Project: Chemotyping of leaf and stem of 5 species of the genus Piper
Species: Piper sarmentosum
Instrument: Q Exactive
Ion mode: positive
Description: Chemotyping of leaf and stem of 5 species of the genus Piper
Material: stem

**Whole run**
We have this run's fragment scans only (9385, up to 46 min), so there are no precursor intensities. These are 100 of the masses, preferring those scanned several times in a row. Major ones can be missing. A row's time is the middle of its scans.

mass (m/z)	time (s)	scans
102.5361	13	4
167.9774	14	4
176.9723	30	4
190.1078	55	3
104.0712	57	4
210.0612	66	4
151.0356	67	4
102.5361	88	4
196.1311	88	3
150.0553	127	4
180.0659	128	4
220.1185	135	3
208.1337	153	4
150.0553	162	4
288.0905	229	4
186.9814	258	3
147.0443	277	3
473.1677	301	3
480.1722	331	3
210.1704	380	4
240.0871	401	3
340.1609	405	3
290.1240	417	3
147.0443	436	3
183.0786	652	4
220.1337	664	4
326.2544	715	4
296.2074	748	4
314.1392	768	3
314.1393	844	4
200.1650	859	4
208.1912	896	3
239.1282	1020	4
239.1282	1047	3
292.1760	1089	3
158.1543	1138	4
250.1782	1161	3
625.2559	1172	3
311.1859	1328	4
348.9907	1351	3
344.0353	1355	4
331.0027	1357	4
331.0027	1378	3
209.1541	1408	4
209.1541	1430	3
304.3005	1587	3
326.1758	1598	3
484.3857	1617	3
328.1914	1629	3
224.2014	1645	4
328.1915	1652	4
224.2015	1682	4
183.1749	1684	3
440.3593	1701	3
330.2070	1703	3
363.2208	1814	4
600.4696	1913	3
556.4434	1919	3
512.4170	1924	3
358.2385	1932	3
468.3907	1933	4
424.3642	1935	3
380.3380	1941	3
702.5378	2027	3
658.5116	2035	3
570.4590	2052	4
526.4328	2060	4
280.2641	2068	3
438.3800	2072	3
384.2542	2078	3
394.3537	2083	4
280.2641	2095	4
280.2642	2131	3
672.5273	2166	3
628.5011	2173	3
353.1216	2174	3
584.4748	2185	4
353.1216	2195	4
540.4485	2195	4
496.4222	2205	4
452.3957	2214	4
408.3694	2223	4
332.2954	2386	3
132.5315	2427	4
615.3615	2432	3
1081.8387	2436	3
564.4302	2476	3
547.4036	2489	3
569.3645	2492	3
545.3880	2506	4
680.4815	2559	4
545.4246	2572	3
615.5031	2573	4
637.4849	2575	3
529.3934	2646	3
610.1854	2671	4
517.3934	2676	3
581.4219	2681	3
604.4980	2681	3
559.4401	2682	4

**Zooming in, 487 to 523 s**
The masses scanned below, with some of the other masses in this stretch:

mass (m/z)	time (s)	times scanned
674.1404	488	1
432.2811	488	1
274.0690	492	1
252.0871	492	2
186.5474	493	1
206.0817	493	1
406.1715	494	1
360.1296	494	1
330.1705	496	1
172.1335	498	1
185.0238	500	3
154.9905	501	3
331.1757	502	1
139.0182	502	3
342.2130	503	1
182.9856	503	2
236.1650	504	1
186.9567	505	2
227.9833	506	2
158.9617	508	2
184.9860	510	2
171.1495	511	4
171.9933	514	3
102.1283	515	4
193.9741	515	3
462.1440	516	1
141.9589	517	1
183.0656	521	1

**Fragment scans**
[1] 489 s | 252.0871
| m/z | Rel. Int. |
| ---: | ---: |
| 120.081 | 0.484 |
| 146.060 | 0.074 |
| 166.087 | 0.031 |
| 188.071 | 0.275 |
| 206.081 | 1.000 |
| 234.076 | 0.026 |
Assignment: [M+H]+ of C12H13NO5, probably n-carboxyacetyl-d-phenylalanine, O=C(O)CC(=O)NC(Cc1ccccc1)C(=O)O. Likely class: Carboxylic acids and derivatives.
Structure candidates for C12H13NO5 [M+H]+, most likely first:
0.75 n-carboxyacetyl-d-phenylalanine, O=C(O)CC(=O)NC(Cc1ccccc1)C(=O)O
0.25 none of these
Peak assignments:
206.081: C11H12NO3+ (loss of CH2O2)
188.071: C11H10NO2+ (loss of CH2O2 + H2O)
146.060: C9H8NO+
120.081: C8H10N+ phenylalanine immonium

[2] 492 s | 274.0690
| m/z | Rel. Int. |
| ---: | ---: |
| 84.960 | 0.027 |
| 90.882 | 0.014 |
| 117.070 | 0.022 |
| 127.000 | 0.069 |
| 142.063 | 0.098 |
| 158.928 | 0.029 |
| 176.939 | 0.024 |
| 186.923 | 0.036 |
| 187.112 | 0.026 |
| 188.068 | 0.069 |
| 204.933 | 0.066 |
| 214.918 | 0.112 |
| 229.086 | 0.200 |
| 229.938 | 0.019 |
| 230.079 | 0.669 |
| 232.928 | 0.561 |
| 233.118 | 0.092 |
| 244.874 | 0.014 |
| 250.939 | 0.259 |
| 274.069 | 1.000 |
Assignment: Elutes with scan 1, and the two masses fit one molecule, C12H13NO5, as [M+H]+ there and [M+Na]+ here. [M+Na]+ of C12H13NO5; best candidate, uncertain: n-carboxyacetyl-d-phenylalanine, O=C(O)CC(=O)NC(Cc1ccccc1)C(=O)O.

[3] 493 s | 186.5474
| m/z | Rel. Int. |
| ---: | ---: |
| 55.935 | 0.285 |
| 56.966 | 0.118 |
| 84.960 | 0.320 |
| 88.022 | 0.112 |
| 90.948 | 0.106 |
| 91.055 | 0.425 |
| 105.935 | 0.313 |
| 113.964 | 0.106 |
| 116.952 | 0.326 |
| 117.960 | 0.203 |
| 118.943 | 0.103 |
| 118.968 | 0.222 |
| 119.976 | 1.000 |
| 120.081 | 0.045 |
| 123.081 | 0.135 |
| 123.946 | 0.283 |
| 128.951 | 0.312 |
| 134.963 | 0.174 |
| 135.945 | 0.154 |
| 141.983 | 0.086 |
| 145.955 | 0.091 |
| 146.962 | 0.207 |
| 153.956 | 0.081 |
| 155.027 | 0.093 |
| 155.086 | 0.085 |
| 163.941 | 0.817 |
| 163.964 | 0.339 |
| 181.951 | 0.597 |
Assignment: Reads as inorganic or metal-containing ion.

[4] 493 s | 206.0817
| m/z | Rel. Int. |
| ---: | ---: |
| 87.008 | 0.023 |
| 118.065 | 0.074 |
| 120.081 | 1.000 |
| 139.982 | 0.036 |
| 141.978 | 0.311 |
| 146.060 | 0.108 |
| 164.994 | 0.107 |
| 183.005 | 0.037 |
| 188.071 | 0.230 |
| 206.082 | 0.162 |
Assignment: Composition C11H12NO3+; not identified further. May be an in-source fragment.
Peak assignments:
206.082: C11H12NO3+ (precursor)
188.071: C11H10NO2+ (loss of H2O)
146.060: C9H8NO+ (loss of C2H4O2)
120.081: C8H10N+ (loss of C3H2O3)
118.065: C8H8N+ (loss of C3H4O3)

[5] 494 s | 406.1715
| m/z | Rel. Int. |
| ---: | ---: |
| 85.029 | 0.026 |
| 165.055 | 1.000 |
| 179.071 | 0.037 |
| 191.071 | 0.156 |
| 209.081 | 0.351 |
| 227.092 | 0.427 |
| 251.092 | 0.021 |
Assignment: C17H28NO10+; most likely C17H24O10 as [M+NH4]+. No structure assigned.
Peak assignments:
227.092: C11H15O5+
209.081: C11H13O4+
191.071: C11H11O3+
165.055: C9H9O3+

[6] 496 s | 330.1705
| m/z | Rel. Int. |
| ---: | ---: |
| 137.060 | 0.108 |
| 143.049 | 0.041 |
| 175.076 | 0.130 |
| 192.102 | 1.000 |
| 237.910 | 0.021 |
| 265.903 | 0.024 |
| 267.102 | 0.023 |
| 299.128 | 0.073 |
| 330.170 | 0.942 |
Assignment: Reticuline, C19H23NO4, [M+H]+, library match (level 2). SMILES COc1ccc(CC2c3cc(O)c(OC)cc3CCN2C)cc1O.
Peak assignments:
330.170: C19H24NO4+ (precursor)
299.128: C18H19O4+ (loss of CH5N)
267.102: C17H15O3+
192.102: C11H14NO2+
175.076: C11H11O2+
143.049: C10H7O+
137.060: C8H9O2+

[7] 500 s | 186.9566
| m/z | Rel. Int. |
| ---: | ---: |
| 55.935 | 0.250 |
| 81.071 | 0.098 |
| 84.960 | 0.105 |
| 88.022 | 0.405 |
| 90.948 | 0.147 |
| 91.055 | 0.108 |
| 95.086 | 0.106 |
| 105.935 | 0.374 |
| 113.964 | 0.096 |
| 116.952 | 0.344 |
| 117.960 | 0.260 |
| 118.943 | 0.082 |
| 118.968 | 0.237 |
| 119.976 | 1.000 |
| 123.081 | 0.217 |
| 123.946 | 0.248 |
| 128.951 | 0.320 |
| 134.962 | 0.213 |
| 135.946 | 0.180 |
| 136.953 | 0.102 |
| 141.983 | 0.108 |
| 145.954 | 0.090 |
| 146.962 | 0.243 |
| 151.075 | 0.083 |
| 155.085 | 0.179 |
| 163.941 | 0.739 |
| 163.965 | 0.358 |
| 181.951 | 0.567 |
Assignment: Reads as inorganic or metal-containing ion.

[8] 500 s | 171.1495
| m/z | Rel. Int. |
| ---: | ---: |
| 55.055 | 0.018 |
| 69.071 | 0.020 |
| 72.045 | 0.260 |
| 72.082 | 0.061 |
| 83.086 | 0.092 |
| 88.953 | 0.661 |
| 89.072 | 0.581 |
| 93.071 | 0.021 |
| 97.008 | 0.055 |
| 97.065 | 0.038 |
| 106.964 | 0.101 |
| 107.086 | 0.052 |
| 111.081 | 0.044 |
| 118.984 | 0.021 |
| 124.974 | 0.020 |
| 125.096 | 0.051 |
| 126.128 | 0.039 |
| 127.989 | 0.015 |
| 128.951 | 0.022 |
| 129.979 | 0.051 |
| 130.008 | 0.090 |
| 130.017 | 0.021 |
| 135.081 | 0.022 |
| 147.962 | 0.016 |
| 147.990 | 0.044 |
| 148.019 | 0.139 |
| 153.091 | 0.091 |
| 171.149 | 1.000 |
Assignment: Composition C9H19N2O+; not identified further.

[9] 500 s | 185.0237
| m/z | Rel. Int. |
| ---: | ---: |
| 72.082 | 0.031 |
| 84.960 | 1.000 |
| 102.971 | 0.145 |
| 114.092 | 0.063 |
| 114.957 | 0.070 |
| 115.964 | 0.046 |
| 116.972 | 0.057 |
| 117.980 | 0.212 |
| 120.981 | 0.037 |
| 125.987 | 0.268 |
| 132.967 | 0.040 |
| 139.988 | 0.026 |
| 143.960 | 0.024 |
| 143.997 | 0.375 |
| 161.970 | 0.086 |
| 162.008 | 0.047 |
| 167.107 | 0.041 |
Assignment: Reads as inorganic or metal-containing ion.

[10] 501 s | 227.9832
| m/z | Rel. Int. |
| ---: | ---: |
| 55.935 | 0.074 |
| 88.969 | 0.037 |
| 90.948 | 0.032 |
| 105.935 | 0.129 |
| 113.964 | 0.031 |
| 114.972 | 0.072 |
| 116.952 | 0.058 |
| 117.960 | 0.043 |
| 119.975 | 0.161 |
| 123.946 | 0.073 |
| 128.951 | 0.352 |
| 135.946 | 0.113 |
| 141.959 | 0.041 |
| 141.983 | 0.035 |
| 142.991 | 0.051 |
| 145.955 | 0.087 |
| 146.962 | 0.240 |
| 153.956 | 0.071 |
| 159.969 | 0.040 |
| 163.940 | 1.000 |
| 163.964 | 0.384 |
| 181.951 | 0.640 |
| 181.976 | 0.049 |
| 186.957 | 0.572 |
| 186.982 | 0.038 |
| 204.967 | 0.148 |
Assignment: Reads as inorganic or metal-containing ion.

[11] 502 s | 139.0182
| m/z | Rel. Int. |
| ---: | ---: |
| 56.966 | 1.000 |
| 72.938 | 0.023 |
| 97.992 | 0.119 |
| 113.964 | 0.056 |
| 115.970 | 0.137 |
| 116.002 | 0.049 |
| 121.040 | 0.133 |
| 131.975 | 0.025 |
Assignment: Reads as calcium adduct ion (CaC4H7N2O+). A better scan would help confirm this.

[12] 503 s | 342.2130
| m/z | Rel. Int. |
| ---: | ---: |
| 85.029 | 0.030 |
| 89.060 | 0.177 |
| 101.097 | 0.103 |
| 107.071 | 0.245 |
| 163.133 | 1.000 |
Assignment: [M+NH4]+ of C14H28O8; probably CCCCOCCOCCOC1OC(CO)C(O)C(O)C1O or a near isomer.
Peak assignments:
163.133: C8H19O3+
107.071: C4H11O3+
101.097: C6H13O+
89.060: C4H9O2+

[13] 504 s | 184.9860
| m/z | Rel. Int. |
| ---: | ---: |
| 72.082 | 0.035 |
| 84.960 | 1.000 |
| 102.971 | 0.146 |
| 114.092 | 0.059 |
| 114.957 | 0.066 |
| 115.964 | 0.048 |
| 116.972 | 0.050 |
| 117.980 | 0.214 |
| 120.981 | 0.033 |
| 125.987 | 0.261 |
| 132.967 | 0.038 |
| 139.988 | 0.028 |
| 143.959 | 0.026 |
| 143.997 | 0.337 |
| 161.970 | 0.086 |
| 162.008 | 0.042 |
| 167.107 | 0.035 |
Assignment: Reads as inorganic or metal-containing ion.

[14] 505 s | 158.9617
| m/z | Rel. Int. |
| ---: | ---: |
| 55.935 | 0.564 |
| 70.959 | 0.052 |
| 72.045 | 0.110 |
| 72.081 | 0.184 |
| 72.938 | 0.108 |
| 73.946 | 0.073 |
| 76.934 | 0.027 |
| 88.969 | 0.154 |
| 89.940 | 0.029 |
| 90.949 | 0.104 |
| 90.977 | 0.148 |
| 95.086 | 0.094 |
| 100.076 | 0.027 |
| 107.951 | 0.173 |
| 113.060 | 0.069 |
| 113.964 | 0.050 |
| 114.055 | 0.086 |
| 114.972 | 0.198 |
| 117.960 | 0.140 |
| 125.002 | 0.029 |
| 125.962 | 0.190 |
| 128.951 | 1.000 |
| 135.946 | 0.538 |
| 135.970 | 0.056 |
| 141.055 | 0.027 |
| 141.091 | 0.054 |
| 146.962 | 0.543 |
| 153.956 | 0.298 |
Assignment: Reads as salt cluster ion.

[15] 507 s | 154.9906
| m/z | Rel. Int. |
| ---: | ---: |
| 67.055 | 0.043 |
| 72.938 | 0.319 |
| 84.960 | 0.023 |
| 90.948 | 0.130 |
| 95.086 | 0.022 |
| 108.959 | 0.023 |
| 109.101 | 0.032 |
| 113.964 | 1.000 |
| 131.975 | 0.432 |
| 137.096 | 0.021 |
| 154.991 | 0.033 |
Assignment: Reads as inorganic or metal-containing ion.

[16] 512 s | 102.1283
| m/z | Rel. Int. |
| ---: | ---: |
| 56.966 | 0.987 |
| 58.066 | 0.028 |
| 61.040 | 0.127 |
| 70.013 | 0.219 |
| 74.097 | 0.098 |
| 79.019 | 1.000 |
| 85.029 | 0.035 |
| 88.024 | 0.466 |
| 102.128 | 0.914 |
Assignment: Tentative composition C6H16N+. The call may need more than this one scan. Some main peaks are unassigned, so the spectrum may be mixed.

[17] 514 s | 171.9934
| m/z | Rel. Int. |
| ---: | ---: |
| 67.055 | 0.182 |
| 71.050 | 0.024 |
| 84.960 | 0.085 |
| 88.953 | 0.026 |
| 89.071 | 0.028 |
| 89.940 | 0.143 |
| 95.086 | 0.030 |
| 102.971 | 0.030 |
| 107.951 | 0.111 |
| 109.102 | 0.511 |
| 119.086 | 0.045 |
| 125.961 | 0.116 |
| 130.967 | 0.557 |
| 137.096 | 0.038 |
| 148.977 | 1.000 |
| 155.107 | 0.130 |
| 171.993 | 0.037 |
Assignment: Reads as iron adduct ion (FeC4H8N2O2+).

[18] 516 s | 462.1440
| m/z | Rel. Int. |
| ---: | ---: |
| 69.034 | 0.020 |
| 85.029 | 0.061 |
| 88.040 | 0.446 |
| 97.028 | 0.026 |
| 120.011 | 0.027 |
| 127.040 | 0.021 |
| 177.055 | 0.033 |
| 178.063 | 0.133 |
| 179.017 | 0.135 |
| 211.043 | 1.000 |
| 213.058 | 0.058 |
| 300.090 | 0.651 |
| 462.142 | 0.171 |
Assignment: Precursor loses C6H10O5 to 300.090. By mass alone: 85.029 C4H5O2+.

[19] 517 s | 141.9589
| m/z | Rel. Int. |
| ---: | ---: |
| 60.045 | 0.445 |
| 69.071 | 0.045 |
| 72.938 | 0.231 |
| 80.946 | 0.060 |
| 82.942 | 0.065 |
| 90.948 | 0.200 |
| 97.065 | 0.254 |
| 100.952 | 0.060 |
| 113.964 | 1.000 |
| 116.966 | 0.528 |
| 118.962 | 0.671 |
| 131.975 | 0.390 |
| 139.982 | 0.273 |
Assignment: Reads as inorganic or metal-containing ion.

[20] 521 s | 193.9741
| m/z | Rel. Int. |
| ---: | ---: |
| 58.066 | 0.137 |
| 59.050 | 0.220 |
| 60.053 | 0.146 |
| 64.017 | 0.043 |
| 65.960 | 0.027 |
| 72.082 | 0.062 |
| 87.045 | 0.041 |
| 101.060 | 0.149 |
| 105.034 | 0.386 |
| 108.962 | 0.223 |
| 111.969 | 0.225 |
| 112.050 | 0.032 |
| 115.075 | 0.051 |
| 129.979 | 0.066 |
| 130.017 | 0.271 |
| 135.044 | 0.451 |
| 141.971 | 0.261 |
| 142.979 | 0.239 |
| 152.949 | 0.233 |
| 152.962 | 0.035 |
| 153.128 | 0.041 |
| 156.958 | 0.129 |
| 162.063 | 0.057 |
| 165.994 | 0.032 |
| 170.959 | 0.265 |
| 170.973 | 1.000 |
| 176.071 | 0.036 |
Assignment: Unknown.

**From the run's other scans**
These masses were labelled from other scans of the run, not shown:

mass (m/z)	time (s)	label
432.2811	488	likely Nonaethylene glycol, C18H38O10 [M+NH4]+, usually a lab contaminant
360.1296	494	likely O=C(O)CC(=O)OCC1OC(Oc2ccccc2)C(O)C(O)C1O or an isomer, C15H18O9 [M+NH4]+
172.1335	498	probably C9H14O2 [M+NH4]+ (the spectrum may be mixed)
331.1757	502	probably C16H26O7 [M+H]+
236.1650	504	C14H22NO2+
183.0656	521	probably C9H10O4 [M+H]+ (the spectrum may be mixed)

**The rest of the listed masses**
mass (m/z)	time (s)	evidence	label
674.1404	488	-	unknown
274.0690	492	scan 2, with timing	probably [M+Na]+ of the molecule that gives 252.0871 (likely n-carboxyacetyl-d-phenylalanine)
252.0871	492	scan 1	likely n-carboxyacetyl-d-phenylalanine, C12H13NO5 [M+H]+
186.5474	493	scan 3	probably an inorganic or metal-containing ion
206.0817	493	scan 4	C11H12NO3+
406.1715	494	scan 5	probably C17H24O10 [M+NH4]+
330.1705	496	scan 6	putatively Reticuline, C19H23NO4 [M+H]+
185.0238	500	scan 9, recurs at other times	probably an inorganic or metal-containing ion (perhaps background, or a peak's tail)
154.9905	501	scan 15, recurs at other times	probably an inorganic or metal-containing ion (perhaps background, or a peak's tail)
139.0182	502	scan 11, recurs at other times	probably a calcium adduct ion (perhaps background, or a peak's tail)
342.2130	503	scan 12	likely CCCCOCCOCCOC1OC(CO)C(O)C(O)C1O or an isomer, C14H28O8 [M+NH4]+, usually a lab contaminant
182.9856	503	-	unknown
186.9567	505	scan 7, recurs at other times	probably an inorganic or metal-containing ion (perhaps background, or a peak's tail)
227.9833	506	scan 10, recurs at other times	probably an inorganic or metal-containing ion (perhaps background, or a peak's tail)
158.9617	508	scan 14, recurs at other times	probably a salt cluster ion (perhaps background, or a peak's tail)
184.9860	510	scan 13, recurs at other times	probably an inorganic or metal-containing ion (perhaps background, or a peak's tail)
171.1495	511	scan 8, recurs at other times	probably C9H19N2O+ (perhaps background, or a peak's tail)
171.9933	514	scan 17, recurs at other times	probably an iron adduct ion (perhaps background, or a peak's tail)
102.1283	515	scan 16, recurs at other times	tentatively C6H16N+ (the spectrum may be mixed) (perhaps background, or a peak's tail)
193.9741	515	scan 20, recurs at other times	unknown (perhaps background, or a peak's tail)
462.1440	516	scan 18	unknown
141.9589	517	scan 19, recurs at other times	probably an inorganic or metal-containing ion (perhaps background, or a peak's tail)

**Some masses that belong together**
- At 492 s, 2 masses probably come from one molecule, likely n-carboxyacetyl-d-phenylalanine (C12H13NO5): 252.0871 [M+H]+ and 274.0690 [M+Na]+.